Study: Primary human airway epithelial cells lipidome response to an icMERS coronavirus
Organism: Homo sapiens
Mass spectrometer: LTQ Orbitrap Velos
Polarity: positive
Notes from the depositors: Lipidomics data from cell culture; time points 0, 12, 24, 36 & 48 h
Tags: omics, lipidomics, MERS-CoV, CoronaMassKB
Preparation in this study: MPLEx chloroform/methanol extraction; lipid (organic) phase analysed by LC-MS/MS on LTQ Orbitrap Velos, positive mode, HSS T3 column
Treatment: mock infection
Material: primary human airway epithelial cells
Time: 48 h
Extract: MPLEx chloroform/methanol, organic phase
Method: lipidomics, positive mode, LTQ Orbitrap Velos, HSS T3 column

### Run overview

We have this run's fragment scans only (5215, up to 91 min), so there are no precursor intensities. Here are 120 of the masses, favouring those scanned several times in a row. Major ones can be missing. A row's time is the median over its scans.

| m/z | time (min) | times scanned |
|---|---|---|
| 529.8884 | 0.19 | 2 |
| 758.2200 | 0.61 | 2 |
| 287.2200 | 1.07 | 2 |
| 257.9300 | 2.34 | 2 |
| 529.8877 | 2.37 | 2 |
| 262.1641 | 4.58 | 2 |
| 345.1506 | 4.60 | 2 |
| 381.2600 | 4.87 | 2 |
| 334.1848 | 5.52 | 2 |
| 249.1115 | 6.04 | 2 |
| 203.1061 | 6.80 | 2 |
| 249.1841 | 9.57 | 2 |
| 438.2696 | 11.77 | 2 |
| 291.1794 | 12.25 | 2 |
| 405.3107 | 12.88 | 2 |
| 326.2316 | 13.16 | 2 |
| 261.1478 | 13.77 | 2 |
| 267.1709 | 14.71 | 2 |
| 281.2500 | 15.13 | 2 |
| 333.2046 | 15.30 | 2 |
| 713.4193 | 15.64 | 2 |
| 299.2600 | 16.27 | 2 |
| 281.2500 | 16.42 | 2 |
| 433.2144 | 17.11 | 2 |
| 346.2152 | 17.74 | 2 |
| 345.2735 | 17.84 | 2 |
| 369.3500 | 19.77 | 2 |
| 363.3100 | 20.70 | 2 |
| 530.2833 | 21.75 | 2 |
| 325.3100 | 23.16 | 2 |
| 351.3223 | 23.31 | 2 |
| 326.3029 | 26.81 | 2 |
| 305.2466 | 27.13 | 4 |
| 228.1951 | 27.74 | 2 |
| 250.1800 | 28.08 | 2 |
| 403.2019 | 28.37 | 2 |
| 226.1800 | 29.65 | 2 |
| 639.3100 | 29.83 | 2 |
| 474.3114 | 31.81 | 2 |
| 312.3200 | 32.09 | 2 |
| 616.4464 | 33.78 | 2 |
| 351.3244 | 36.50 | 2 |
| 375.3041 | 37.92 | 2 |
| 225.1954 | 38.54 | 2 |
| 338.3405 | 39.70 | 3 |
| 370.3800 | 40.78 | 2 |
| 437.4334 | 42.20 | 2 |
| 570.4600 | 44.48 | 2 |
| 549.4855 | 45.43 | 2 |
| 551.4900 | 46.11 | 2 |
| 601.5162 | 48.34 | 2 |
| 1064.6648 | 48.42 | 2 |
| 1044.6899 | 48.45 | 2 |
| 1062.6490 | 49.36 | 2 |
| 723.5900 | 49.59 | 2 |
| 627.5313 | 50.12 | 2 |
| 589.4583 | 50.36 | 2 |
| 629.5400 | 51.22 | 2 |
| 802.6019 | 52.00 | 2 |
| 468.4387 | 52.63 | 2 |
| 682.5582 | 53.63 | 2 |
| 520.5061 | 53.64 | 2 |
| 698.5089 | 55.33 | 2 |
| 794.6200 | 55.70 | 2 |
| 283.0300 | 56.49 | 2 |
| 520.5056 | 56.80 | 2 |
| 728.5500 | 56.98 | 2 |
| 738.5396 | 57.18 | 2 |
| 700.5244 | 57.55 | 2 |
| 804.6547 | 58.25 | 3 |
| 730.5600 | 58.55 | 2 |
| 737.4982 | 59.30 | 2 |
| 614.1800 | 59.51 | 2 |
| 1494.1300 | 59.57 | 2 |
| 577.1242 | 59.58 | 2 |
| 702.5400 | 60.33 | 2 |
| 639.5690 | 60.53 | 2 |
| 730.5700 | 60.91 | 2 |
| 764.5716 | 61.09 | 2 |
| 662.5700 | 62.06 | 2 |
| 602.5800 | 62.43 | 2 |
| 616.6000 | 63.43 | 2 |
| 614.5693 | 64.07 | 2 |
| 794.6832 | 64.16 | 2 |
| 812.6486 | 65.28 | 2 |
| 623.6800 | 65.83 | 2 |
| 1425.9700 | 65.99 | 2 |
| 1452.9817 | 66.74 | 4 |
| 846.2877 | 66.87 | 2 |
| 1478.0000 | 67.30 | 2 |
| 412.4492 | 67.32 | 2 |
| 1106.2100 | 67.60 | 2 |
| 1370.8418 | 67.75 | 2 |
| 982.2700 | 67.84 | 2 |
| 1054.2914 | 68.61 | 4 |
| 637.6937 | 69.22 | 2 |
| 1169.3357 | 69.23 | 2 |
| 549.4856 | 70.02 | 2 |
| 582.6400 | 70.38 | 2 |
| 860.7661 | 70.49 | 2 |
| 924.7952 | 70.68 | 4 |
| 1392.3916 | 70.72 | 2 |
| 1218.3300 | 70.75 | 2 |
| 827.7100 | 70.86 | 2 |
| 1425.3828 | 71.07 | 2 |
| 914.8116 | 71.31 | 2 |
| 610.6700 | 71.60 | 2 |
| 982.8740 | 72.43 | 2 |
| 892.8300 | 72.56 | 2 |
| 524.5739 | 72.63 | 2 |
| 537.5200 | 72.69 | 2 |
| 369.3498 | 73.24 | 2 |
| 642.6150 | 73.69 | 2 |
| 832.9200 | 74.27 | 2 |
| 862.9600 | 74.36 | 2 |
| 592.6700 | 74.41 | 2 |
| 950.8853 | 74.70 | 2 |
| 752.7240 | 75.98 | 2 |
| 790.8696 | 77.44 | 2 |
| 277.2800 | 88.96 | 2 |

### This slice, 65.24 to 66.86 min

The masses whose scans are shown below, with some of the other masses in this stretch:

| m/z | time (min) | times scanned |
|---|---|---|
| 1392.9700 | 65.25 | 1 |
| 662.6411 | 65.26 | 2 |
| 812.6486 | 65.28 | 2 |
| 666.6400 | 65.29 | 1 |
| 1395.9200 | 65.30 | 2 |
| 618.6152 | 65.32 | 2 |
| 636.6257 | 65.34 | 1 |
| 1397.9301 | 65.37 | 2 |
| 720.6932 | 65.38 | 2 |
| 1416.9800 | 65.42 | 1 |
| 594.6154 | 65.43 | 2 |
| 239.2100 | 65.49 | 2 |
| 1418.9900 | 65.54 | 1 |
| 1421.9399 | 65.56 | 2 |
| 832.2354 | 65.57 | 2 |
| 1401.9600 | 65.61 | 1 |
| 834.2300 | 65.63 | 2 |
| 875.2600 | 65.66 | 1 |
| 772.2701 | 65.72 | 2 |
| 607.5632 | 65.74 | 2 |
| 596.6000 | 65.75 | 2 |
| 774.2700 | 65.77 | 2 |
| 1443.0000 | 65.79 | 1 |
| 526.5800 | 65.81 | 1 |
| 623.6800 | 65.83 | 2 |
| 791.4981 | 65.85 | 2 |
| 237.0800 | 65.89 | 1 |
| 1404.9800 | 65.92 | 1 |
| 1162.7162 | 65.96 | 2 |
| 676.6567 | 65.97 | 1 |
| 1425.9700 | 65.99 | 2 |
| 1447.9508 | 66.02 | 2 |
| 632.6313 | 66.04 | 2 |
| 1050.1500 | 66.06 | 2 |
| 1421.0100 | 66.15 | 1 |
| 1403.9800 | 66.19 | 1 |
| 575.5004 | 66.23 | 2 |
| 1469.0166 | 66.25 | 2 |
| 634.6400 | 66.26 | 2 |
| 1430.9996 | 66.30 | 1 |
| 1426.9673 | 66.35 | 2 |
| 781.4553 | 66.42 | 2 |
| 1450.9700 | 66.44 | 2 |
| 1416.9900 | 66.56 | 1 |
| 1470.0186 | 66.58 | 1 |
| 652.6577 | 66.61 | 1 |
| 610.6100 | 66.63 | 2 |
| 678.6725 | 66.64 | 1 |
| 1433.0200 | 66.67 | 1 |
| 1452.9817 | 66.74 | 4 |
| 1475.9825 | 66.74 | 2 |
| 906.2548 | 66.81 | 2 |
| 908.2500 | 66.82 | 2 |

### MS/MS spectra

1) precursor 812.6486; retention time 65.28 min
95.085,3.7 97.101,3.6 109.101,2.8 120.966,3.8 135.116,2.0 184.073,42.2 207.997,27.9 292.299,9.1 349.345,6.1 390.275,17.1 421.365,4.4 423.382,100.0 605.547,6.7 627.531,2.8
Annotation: A weak lead: PE O-42:3, C47H90NO7P, [M+H]+.
Fragment ions: 184.073 C5H15NO4P+; 292.299 C20H38N+; 349.345 C24H45O+; 390.275 C20H41NO4P+; 421.365 C27H49O3+; 423.382 C27H51O3+; 605.547 C39H73O4+

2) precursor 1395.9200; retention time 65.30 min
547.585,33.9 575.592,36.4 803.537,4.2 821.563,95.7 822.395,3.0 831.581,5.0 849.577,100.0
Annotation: Tentative composition C75H138NaO17P2+. A better scan would help confirm this. Some main peaks are unassigned, so the spectrum may be mixed.

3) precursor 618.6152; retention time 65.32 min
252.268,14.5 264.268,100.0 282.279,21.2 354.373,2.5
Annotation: Cer 18:1;O2/23:0, C41H81NO3, [M+H-H2O]+; ceramide by its class-specific fragments. Double-bond positions are not determined.
Fragment ions: 252.268 C17H34N+; 264.268 C18H34N+; 282.279 C18H36NO+

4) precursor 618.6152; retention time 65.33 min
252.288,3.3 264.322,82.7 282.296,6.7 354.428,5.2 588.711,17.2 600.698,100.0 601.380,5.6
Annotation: Ion formula C41H80NO2+; adduct and structure open. A better scan would help confirm this. Some main peaks are unassigned, so the spectrum may be mixed.

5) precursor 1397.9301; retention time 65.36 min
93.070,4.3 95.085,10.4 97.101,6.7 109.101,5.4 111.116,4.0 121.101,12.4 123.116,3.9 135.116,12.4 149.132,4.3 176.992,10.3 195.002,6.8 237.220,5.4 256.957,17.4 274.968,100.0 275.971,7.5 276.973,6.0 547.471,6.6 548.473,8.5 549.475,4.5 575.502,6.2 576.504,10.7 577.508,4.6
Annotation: A weak lead: CL 66:4, C75H138O17P2, [M+Na]+. What was isolated is the M+2 isotope of that ion.

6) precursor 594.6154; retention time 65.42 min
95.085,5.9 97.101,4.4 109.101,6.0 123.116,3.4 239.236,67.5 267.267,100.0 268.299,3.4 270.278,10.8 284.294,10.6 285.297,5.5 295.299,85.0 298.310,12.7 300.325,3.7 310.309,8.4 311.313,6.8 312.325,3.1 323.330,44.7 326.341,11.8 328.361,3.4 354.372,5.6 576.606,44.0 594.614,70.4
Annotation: C39H80NO2+ fits the precursor's mass; [M+H]+ of C39H79NO2. Structure not assigned.
Fragment ions: 95.085 C7H11+; 97.101 C7H13+; 109.101 C8H13+; 239.236 C16H31O+; 267.267 C18H35O+; 270.278 C17H36NO+; 284.294 C18H38NO+; 295.299 C20H39O+; 298.310 C19H40NO+; 310.309 C20H40NO+; 323.330 C22H43O+; 326.341 C21H44NO+; 354.372 C23H48NO+; 576.606 C39H78NO+ loss of H2O; 594.614 C39H80NO2+ (precursor)

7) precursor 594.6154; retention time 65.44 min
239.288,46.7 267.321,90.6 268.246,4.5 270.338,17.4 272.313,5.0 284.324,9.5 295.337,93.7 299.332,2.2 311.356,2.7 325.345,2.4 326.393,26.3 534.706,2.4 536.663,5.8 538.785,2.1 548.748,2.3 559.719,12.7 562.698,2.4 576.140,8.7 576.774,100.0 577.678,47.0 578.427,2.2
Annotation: Tentative composition C39H80NO2+. Some main peaks are unassigned, so the spectrum may be mixed.

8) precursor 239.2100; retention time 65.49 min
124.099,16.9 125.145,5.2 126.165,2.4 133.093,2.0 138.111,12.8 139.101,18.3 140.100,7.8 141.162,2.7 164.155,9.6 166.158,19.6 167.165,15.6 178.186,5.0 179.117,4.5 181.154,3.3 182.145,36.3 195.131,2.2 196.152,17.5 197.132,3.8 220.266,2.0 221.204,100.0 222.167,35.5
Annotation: Ion formula C14H27N2O+; adduct and structure open. A better scan would help confirm this. Some main peaks are unassigned, so the spectrum may be mixed.

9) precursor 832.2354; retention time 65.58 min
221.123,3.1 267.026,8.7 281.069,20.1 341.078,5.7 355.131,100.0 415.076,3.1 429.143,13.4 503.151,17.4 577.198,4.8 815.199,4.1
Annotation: Likely siloxane background ion. A better scan would help confirm this.

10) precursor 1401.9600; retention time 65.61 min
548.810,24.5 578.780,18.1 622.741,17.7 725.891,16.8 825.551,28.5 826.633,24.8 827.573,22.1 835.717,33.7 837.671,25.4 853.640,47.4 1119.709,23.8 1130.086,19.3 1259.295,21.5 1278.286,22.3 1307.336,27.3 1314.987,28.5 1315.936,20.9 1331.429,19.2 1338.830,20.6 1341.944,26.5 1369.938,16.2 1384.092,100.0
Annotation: Losses from the precursor: CH4O to 1369.938, C2H4O2 to 1341.944.

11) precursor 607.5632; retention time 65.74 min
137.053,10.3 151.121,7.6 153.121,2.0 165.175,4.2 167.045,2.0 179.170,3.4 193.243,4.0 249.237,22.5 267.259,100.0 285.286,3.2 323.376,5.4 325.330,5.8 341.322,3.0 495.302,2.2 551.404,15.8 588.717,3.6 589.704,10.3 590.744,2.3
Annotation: Ion formula C39H75O4+; adduct and structure open. A better scan would help confirm this.

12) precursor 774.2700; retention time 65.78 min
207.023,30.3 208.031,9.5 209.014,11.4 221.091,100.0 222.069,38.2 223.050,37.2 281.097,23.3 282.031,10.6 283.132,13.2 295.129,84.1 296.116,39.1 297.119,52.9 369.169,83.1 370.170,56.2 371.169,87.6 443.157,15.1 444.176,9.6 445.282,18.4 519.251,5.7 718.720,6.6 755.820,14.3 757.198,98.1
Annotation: Likely siloxane background ion. A better scan would help confirm this.

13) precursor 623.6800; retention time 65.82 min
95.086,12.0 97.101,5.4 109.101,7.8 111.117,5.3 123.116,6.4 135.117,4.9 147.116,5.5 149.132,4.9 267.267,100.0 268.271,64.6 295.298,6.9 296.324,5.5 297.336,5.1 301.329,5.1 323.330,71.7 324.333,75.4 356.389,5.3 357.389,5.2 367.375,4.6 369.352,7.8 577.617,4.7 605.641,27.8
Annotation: Small ions: 147.116 C11H15+, 123.116 C9H15+, 111.117 C8H15+, 109.101 C8H13+, 97.101 C7H13+, 95.086 C7H11+.

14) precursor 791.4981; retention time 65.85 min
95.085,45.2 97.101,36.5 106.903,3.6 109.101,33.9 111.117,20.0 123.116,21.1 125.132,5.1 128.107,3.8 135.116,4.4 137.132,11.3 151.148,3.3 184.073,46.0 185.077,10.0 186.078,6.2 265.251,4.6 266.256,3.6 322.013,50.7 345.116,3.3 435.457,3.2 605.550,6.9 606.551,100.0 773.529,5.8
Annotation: Small ions: 137.132 C10H17+, 125.132 C9H17+, 123.116 C9H15+, 111.117 C8H15+, 109.101 C8H13+, 97.101 C7H13+, 95.085 C7H11+.

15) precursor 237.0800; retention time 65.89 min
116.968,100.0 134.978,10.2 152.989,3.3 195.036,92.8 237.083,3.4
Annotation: Likely inorganic or metal-containing ion.

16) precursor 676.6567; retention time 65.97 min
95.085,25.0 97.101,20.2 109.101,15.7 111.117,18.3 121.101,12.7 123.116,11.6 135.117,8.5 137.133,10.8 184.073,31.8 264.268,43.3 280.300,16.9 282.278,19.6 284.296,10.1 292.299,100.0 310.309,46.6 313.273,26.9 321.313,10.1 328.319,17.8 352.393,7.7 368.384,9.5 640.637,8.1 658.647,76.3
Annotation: Level 3: Cer 44:2;O2 | C44H85NO3 | [M+H]+.
Fragment ions: 95.085 C7H11+; 97.101 C7H13+; 109.101 C8H13+; 111.117 C8H15+; 121.101 C9H13+; 123.116 C9H15+; 135.117 C10H15+; 137.133 C10H17+; 264.268 C18H34N+; 280.300 C19H38N+; 282.278 C18H36NO+; 284.296 C18H38NO+; 292.299 C20H38N+; 310.309 C20H40NO+; 313.273 C19H37O3+; 321.313 C22H41O+; 328.319 C20H42NO2+; 352.393 C24H50N+; 640.637 C44H82NO+ loss of 2 H2O; 658.647 C44H84NO2+ loss of H2O

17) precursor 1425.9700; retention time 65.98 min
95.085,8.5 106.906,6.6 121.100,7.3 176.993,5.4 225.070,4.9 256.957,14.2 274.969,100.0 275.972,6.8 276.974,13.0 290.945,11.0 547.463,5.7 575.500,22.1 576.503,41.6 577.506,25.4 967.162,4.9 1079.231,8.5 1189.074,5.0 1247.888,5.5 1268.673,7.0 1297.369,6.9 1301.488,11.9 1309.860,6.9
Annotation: Tentative composition C77H144NaO17P2+. A better scan would help confirm this.

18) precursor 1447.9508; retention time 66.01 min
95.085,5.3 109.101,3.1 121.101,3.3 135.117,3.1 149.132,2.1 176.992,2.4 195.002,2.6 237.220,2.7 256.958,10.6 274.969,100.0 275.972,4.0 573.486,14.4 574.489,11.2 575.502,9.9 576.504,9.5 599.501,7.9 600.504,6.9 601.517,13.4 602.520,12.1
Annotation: Tentative composition C79H142NaO17P2+.
Fragment ions: 95.085 C7H11+; 256.958 C3H8NaO8P2+; 274.969 C3H10NaO9P2+

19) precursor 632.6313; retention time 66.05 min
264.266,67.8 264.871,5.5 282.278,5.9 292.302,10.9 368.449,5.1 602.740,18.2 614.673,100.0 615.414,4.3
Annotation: ceramide; Cer 18:1;O2/24:0; C42H83NO3; [M+H-H2O]+.
Fragment ions: 282.278 C18H36NO+

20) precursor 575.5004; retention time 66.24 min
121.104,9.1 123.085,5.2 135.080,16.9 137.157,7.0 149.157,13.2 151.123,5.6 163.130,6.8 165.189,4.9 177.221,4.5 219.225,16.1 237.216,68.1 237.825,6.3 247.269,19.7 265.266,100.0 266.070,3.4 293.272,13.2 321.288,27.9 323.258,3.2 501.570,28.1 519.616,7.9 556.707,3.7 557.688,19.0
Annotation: Tentative composition C37H67O4+. Some main peaks are unassigned, so the spectrum may be mixed.

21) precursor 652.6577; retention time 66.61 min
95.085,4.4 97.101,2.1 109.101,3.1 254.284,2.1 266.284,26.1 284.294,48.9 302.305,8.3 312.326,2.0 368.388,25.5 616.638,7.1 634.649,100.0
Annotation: [M+H]+ of Cer 42:0;O2, C42H85NO3; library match, given at the level the spectrum supports.
Fragment ions: 95.085 C7H11+; 97.101 C7H13+; 109.101 C8H13+; 254.284 C17H36N+; 266.284 C18H36N+; 284.294 C18H38NO+; 302.305 C18H40NO2+; 368.388 C24H50NO+; 616.638 C42H82NO+ loss of 2 H2O; 634.649 C42H84NO2+ loss of H2O

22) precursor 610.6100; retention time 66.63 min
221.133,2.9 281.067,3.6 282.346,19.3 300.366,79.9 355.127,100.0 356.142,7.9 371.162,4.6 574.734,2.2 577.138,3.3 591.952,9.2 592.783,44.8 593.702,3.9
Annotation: Ion formula C39H80NO3+; adduct and structure open. A better scan would help confirm this. Some main peaks are unassigned, so the spectrum may be mixed.

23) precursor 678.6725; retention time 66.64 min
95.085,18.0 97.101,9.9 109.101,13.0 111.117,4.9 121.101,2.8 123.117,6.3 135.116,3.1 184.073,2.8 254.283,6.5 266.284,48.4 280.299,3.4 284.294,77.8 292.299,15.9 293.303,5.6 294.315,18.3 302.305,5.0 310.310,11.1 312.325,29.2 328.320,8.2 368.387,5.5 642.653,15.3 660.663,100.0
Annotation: Ion C44H88NO3+, likely [M+H]+ of C44H87NO3; structure open.
Fragment ions: 95.085 C7H11+; 97.101 C7H13+; 109.101 C8H13+; 111.117 C8H15+; 123.117 C9H15+; 254.283 C17H36N+; 266.284 C18H36N+; 284.294 C18H38NO+; 292.299 C20H38N+; 294.315 C20H40N+; 302.305 C18H40NO2+; 310.310 C20H40NO+; 312.325 C20H42NO+; 328.320 C20H42NO2+; 368.387 C24H50NO+; 642.653 C44H84NO+ loss of 2 H2O; 660.663 C44H86NO2+ loss of H2O

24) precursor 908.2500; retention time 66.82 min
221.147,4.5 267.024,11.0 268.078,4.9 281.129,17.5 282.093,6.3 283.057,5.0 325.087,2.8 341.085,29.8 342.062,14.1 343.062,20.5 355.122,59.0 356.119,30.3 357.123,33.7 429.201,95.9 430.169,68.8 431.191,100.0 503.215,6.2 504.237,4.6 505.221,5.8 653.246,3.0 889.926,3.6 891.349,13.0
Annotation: Likely siloxane background ion. A better scan would help confirm this.

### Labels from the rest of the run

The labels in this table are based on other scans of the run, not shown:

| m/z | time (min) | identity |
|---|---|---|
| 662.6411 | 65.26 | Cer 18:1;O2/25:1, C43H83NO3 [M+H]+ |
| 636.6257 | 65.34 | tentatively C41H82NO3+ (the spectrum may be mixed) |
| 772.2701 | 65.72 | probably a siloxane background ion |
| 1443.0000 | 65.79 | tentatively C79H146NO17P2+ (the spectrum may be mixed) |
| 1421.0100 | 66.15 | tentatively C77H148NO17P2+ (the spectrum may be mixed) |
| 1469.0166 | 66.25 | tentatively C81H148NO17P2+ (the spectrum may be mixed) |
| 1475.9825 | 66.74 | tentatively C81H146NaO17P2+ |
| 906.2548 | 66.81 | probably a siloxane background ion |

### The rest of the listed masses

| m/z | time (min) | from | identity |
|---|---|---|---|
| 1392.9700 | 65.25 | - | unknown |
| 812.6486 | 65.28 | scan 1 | tentatively PE O-42:3, C47H90NO7P [M+H]+ |
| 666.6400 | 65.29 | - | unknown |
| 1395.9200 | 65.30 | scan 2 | tentatively C75H138NaO17P2+ (the spectrum may be mixed) |
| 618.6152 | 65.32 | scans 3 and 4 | Cer 18:1;O2/23:0, C41H81NO3 [M+H-H2O]+ |
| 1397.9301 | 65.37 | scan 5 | perhaps an isotope peak of C75H138NaO17P2+ |
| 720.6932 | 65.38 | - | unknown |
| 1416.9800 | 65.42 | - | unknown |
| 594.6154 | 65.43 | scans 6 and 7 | probably C39H79NO2 [M+H]+ |
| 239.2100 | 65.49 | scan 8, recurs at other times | probably C14H27N2O+ (the spectrum may be mixed) (perhaps background, or a peak's tail) |
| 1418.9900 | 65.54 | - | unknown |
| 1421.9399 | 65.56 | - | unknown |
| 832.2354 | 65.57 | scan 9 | probably a siloxane background ion |
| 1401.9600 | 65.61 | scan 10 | unknown |
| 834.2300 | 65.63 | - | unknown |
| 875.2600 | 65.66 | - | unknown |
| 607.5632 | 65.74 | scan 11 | probably C39H75O4+ |
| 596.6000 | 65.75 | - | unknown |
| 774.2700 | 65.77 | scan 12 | probably a siloxane background ion |
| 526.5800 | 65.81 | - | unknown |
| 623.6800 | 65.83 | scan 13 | unknown |
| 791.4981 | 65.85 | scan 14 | unknown |
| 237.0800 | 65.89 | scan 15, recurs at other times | probably an inorganic or metal-containing ion (perhaps background, or a peak's tail) |
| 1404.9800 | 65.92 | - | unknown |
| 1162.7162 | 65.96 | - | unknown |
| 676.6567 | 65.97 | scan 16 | Cer 44:2;O2, C44H85NO3 [M+H]+ |
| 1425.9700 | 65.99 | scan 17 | tentatively C77H144NaO17P2+ |
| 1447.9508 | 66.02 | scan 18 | tentatively C79H142NaO17P2+ |
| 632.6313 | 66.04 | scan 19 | Cer 18:1;O2/24:0, C42H83NO3 [M+H-H2O]+ |
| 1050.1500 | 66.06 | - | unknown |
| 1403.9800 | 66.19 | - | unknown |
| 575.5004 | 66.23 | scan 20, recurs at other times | tentatively C37H67O4+ (the spectrum may be mixed) (perhaps background, or a peak's tail) |
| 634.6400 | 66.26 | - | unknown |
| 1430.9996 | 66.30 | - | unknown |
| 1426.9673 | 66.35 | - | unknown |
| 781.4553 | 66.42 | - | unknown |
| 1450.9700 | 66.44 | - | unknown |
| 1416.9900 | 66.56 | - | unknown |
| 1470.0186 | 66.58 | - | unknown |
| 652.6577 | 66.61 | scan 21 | putatively Cer 42:0;O2, C42H85NO3 [M+H]+ |
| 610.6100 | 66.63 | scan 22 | probably C39H80NO3+ (the spectrum may be mixed) |
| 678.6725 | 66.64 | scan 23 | probably C44H87NO3 [M+H]+ |
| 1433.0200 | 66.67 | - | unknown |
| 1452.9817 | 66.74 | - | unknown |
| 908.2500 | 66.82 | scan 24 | probably a siloxane background ion |